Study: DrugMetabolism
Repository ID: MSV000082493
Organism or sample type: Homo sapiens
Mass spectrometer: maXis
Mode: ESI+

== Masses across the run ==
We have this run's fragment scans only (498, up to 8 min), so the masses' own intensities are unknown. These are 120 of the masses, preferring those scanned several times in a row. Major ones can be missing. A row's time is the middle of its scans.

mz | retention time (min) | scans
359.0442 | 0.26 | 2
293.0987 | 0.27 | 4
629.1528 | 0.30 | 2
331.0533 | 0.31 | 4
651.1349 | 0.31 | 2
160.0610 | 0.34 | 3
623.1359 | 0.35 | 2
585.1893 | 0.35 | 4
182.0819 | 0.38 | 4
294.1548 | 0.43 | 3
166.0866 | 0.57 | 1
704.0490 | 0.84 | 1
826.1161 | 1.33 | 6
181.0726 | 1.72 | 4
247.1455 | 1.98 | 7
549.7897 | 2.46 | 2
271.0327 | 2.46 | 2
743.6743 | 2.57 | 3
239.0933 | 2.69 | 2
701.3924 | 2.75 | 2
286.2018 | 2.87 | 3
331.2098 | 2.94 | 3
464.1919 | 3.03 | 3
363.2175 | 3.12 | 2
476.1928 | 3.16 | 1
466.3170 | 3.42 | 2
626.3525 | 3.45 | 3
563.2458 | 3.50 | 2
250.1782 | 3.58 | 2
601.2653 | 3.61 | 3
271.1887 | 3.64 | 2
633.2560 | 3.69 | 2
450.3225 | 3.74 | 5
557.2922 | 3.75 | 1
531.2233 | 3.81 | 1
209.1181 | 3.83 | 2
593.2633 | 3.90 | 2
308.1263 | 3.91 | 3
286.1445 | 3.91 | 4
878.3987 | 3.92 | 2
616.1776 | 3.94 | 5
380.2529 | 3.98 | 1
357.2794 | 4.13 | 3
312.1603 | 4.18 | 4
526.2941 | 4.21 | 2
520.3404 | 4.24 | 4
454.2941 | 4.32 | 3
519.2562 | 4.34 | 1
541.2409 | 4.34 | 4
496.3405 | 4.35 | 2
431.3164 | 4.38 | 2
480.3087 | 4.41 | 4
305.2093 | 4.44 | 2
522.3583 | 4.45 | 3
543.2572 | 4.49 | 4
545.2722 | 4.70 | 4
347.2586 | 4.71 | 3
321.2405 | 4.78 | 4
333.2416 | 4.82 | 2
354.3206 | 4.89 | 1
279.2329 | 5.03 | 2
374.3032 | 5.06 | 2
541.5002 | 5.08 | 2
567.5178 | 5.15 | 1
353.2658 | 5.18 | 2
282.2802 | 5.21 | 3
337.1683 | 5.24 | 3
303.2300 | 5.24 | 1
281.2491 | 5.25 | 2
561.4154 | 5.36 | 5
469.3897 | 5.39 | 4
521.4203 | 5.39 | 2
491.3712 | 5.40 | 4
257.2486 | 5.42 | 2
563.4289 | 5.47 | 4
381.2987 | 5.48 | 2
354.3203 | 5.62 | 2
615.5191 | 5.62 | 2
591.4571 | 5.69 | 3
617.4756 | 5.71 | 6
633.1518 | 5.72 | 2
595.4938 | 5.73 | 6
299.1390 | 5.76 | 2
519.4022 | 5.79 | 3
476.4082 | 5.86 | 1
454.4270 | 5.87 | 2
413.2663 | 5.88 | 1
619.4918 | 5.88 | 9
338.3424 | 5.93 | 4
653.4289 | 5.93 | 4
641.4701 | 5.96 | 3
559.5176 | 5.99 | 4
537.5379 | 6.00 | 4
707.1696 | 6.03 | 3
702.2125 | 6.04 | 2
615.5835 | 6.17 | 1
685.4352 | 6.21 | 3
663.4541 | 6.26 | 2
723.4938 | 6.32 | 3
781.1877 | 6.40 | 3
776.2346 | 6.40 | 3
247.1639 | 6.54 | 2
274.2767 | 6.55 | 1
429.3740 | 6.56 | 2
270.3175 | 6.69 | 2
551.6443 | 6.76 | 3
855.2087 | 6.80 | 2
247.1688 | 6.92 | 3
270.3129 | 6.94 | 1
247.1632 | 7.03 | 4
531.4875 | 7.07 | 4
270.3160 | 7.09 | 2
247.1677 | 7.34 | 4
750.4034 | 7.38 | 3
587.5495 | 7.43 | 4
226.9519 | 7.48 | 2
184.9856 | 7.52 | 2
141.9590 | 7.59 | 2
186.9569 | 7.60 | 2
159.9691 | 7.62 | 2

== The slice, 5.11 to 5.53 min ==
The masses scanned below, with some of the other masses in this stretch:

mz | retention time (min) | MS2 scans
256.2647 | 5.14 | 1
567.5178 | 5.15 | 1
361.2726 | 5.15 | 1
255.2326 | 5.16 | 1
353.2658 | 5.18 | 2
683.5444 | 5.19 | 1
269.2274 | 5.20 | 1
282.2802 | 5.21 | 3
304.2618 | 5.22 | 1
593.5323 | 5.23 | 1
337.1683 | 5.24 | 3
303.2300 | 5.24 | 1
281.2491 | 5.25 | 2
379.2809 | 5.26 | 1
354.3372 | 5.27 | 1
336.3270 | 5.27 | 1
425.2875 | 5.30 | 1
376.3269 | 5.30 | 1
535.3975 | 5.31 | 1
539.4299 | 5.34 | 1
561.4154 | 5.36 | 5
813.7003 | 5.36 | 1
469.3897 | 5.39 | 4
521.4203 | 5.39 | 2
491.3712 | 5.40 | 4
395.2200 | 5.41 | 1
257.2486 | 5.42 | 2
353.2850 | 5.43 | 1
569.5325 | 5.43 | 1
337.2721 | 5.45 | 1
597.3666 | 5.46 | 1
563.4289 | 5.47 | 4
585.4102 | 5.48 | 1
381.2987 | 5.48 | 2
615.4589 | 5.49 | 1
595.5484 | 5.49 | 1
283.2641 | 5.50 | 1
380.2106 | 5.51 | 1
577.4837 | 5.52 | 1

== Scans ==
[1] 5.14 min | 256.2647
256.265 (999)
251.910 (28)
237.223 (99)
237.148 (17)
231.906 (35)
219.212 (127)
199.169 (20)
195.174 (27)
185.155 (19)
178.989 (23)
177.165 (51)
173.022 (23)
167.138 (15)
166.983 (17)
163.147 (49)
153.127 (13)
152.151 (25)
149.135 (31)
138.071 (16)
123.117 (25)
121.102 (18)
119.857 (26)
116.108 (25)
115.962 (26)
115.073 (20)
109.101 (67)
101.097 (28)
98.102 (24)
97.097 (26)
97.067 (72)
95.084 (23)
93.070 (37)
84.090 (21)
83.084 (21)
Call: Best ion formula, uncertain: C16H34NO+. This scan alone may not settle the call.

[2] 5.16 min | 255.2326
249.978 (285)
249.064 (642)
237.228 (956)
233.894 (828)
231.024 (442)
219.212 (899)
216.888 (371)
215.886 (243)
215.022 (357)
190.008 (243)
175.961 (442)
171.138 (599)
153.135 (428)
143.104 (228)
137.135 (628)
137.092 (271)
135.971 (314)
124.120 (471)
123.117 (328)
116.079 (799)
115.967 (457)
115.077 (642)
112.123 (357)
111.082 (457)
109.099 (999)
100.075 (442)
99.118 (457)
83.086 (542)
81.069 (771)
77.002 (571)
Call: Losses from the precursor: 2 H2O to 219.212. By mass alone: 123.117 C9H15+, 99.118 C7H15+, 83.086 C6H11+. No formula scored well. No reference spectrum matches.

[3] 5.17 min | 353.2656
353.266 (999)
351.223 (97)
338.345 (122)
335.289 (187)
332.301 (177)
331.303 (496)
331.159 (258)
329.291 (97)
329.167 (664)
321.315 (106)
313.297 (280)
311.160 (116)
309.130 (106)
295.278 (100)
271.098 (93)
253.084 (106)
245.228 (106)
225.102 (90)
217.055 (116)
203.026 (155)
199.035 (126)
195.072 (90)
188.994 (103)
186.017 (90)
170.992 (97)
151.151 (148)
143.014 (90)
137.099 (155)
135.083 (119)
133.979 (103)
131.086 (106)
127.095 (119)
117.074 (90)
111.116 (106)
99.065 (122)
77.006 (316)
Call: Best ion formula, uncertain: C19H38NaO4+. Another ion of the same compound would help confirm this. Some main peaks are unassigned, so the spectrum may be mixed.

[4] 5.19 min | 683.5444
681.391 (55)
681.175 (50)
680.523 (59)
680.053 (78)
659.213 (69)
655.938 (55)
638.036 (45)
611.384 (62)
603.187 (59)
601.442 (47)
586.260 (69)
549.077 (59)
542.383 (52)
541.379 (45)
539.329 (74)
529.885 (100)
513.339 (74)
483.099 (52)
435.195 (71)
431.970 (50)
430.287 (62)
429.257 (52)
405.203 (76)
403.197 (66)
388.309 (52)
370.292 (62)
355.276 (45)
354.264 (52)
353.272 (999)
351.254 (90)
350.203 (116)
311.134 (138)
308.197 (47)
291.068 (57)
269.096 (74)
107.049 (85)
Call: Ion formula C38H76NaO8+; adduct and structure open. This scan alone may not settle the call.

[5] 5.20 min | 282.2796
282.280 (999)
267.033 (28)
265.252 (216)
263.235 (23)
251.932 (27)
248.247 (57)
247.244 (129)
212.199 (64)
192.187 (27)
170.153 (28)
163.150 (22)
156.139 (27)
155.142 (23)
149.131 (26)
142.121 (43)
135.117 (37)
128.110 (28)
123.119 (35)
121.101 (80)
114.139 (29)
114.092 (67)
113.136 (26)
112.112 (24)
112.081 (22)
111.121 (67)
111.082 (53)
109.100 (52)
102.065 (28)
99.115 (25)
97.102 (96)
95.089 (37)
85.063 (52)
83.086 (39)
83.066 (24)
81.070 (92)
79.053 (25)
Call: A weak lead: FA 18:1 amide, C18H35NO, [M+H]+. (p = 0.53).
Peak assignments:
- 79.053 C6H7+
- 81.070 C6H9+
- 83.086 C6H11+
- 85.063 C5H9O+
- 97.102 C7H13+
- 99.115 C7H15+
- 109.100 C8H13+
- 112.112 C7H14N+
- 114.092 C6H12NO+
- 121.101 C9H13+
- 135.117 C10H15+
- 142.121 C8H16NO+
- 149.131 C11H17+
- 155.142 C10H19O+
- 156.139 C9H18NO+
- 170.153 C10H20NO+
- 212.199 C13H26NO+
- 265.252 C18H33O+
- 282.280 C18H36NO+ precursor

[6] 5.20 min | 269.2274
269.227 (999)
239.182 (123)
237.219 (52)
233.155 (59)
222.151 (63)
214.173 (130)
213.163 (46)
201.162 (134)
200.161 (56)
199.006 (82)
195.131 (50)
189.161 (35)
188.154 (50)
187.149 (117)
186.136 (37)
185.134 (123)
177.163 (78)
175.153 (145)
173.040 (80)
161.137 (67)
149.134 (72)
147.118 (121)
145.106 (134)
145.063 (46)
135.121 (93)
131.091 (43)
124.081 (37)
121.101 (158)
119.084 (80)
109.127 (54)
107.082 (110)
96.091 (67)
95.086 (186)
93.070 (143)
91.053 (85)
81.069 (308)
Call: Best ion formula, uncertain: C20H29+. (p = 0.66).
Candidates for C20H28 [M+H]+, with the chance of each:
- Anhydrovitamin A, C=CC(C)=CC=CC(C)=CC=C1C(C)=CCCC1(C)C 0.25
- not listed 0.75
Peak assignments:
- 81.069 C6H9+
- 91.053 C7H7+
- 93.070 C7H9+
- 95.086 C7H11+
- 119.084 C9H11+
- 121.101 C9H13+
- 147.118 C11H15+
- 177.163 C13H21+
- 187.149 C14H19+
- 189.161 C14H21+
- 201.162 C15H21+
- 213.163 C16H21+
- 269.227 C20H29+ precursor

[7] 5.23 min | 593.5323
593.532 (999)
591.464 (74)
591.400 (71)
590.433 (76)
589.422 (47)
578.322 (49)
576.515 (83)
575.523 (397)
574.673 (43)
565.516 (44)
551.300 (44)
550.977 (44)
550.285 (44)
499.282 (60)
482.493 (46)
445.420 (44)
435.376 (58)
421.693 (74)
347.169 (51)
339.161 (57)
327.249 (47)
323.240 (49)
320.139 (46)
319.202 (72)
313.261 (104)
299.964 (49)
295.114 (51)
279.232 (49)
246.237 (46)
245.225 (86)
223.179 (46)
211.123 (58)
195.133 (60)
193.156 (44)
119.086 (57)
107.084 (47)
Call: Losses from the precursor: H2O to 575.523. By mass alone: 119.086 C9H11+. No formula scored well. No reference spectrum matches.

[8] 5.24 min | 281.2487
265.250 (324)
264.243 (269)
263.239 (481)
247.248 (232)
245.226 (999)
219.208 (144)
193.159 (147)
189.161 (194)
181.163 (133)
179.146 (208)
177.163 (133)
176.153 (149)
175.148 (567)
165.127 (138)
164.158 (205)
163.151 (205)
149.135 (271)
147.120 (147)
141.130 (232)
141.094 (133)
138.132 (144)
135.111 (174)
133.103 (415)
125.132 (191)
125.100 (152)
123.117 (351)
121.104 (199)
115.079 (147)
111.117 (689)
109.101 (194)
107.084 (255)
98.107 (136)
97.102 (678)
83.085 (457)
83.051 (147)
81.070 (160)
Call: Ion formula C18H33O2+; adduct and structure open.

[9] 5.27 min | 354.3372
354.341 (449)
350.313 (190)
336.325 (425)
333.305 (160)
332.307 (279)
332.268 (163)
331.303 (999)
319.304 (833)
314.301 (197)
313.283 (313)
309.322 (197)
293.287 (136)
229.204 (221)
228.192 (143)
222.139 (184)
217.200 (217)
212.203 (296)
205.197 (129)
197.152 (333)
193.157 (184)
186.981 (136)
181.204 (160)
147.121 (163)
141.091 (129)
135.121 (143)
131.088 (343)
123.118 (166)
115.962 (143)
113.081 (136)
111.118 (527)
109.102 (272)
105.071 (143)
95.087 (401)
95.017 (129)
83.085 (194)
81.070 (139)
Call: Best ion formula, uncertain: C22H44NO2+.

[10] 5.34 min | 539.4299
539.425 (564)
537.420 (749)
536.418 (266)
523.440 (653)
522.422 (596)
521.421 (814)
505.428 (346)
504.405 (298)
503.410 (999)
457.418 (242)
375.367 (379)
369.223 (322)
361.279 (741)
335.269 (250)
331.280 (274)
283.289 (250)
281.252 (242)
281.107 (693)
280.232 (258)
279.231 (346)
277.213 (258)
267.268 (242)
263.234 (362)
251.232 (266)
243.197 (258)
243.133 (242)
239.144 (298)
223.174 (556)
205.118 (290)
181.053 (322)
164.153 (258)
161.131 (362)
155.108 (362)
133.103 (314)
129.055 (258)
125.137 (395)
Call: Best ion formula, uncertain: C32H59O6+. This scan alone may not settle the call.

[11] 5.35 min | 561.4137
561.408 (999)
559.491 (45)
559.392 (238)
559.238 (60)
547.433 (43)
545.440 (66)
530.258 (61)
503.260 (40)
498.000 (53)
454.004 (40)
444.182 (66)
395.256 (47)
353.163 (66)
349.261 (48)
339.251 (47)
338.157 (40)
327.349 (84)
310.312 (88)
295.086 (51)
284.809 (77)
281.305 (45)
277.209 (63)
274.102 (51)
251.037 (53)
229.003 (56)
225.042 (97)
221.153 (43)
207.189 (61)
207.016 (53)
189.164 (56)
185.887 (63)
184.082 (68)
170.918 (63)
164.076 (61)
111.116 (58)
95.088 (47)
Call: Best ion formula, uncertain: C34H57O6+. This scan alone may not settle the call.

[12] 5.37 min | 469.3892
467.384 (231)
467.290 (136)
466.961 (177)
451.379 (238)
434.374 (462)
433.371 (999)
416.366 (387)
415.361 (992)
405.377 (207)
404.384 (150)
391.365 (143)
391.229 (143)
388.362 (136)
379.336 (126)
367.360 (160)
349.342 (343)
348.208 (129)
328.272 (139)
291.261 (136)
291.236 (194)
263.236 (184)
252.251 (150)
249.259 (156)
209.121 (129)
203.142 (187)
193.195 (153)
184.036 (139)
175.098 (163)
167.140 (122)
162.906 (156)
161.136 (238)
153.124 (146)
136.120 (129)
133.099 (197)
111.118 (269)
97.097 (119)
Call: Best ion formula, uncertain: C28H53O5+.

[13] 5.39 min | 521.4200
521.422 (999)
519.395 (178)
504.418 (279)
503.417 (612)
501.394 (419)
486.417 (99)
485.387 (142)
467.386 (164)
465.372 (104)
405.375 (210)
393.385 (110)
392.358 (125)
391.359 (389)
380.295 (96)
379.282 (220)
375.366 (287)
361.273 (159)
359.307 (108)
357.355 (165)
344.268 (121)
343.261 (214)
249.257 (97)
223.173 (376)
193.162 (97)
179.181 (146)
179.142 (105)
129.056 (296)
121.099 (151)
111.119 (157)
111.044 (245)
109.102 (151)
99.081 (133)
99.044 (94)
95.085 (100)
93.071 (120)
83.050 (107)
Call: Best ion formula, uncertain: C32H57O5+. This scan alone may not settle the call.

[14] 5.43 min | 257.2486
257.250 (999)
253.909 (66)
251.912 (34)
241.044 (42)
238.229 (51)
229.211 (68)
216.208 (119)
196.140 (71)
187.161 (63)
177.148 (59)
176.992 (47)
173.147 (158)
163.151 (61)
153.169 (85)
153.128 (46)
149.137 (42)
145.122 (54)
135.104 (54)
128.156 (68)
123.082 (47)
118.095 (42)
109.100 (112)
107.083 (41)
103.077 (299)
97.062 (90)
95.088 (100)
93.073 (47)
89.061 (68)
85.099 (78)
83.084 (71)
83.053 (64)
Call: No formula scored well. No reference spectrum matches.

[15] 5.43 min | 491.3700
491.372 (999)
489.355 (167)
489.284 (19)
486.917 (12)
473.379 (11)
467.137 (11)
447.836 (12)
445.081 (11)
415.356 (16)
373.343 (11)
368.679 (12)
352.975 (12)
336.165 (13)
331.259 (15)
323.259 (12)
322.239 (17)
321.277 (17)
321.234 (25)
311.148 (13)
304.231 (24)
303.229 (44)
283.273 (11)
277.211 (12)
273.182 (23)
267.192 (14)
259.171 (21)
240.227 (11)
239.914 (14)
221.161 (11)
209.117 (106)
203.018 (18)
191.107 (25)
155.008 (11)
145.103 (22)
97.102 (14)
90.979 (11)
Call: Best ion formula, uncertain: C30H51O5+. This scan alone may not settle the call.

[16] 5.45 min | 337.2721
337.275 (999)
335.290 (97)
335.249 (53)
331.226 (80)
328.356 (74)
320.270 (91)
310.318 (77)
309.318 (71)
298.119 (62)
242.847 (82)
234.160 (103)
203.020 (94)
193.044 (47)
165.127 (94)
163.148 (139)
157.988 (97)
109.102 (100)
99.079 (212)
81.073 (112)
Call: By mass alone: 163.148 C12H19+, 109.102 C8H13+. No formula scored well. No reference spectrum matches.

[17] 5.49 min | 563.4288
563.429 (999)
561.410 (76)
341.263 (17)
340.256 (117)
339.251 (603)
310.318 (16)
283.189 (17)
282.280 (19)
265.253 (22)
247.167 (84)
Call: Best ion formula, uncertain: C32H60NaO6+. (p = 0.59)

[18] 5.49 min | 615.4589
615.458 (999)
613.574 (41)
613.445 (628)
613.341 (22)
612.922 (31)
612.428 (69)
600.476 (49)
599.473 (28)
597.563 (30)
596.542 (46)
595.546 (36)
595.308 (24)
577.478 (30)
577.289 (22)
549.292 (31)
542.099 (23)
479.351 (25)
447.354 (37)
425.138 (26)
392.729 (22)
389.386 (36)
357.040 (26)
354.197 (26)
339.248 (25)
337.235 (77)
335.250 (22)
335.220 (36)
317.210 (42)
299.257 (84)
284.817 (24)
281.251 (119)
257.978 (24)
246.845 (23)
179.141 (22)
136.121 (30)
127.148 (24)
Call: Best ion formula, uncertain: C36H64NaO6+. This scan alone may not settle the call.

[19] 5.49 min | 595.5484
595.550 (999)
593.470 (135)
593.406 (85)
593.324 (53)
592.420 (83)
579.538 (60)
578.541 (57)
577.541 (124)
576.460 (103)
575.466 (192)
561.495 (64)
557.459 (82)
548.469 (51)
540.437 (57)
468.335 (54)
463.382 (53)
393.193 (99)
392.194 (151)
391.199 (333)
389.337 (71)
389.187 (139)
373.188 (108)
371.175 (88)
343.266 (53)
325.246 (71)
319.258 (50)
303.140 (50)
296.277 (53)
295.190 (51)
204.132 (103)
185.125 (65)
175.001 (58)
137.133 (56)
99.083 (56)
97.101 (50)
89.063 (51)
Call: By mass alone: 137.133 C10H17+, 97.101 C7H13+. No formula scored well. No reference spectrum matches.

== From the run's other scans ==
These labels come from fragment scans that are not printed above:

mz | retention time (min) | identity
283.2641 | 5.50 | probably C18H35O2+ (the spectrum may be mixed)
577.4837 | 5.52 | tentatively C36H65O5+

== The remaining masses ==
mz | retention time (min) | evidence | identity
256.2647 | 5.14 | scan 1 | tentatively C16H34NO+
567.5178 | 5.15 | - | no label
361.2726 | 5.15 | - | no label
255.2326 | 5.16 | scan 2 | no label
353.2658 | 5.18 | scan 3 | tentatively C19H38NaO4+ (the spectrum may be mixed)
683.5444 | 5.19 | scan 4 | probably C38H76NaO8+
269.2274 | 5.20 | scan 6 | tentatively C20H29+
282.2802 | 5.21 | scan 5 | tentatively FA 18:1 amide, C18H35NO [M+H]+, usually a lab contaminant
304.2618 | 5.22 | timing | probably [M+Na]+ of the molecule that gives 282.2802 (tentatively FA 18:1 amide), usually a lab contaminant
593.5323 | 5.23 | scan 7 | no label
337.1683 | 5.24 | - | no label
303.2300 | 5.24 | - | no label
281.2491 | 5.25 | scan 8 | probably C18H33O2+
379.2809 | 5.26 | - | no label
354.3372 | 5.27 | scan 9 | tentatively C22H44NO2+
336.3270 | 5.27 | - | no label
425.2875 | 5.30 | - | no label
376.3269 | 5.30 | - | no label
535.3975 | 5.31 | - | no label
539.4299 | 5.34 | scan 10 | tentatively C32H59O6+
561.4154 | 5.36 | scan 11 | tentatively C34H57O6+
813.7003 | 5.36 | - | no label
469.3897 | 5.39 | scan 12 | tentatively C28H53O5+
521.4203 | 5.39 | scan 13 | tentatively C32H57O5+
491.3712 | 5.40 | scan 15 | tentatively C30H51O5+
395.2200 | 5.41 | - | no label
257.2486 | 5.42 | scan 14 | no label
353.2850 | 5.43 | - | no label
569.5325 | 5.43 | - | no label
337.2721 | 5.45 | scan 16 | no label
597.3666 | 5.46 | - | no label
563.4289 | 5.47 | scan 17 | tentatively C32H60NaO6+
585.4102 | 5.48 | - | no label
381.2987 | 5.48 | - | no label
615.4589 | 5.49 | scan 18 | tentatively C36H64NaO6+
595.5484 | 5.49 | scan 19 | no label
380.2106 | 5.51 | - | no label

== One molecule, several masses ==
- At 5.21 min, 2 masses probably come from one molecule, tentatively FA 18:1 amide (C18H35NO), usually a lab contaminant: 282.2802 [M+H]+ and 304.2618 [M+Na]+.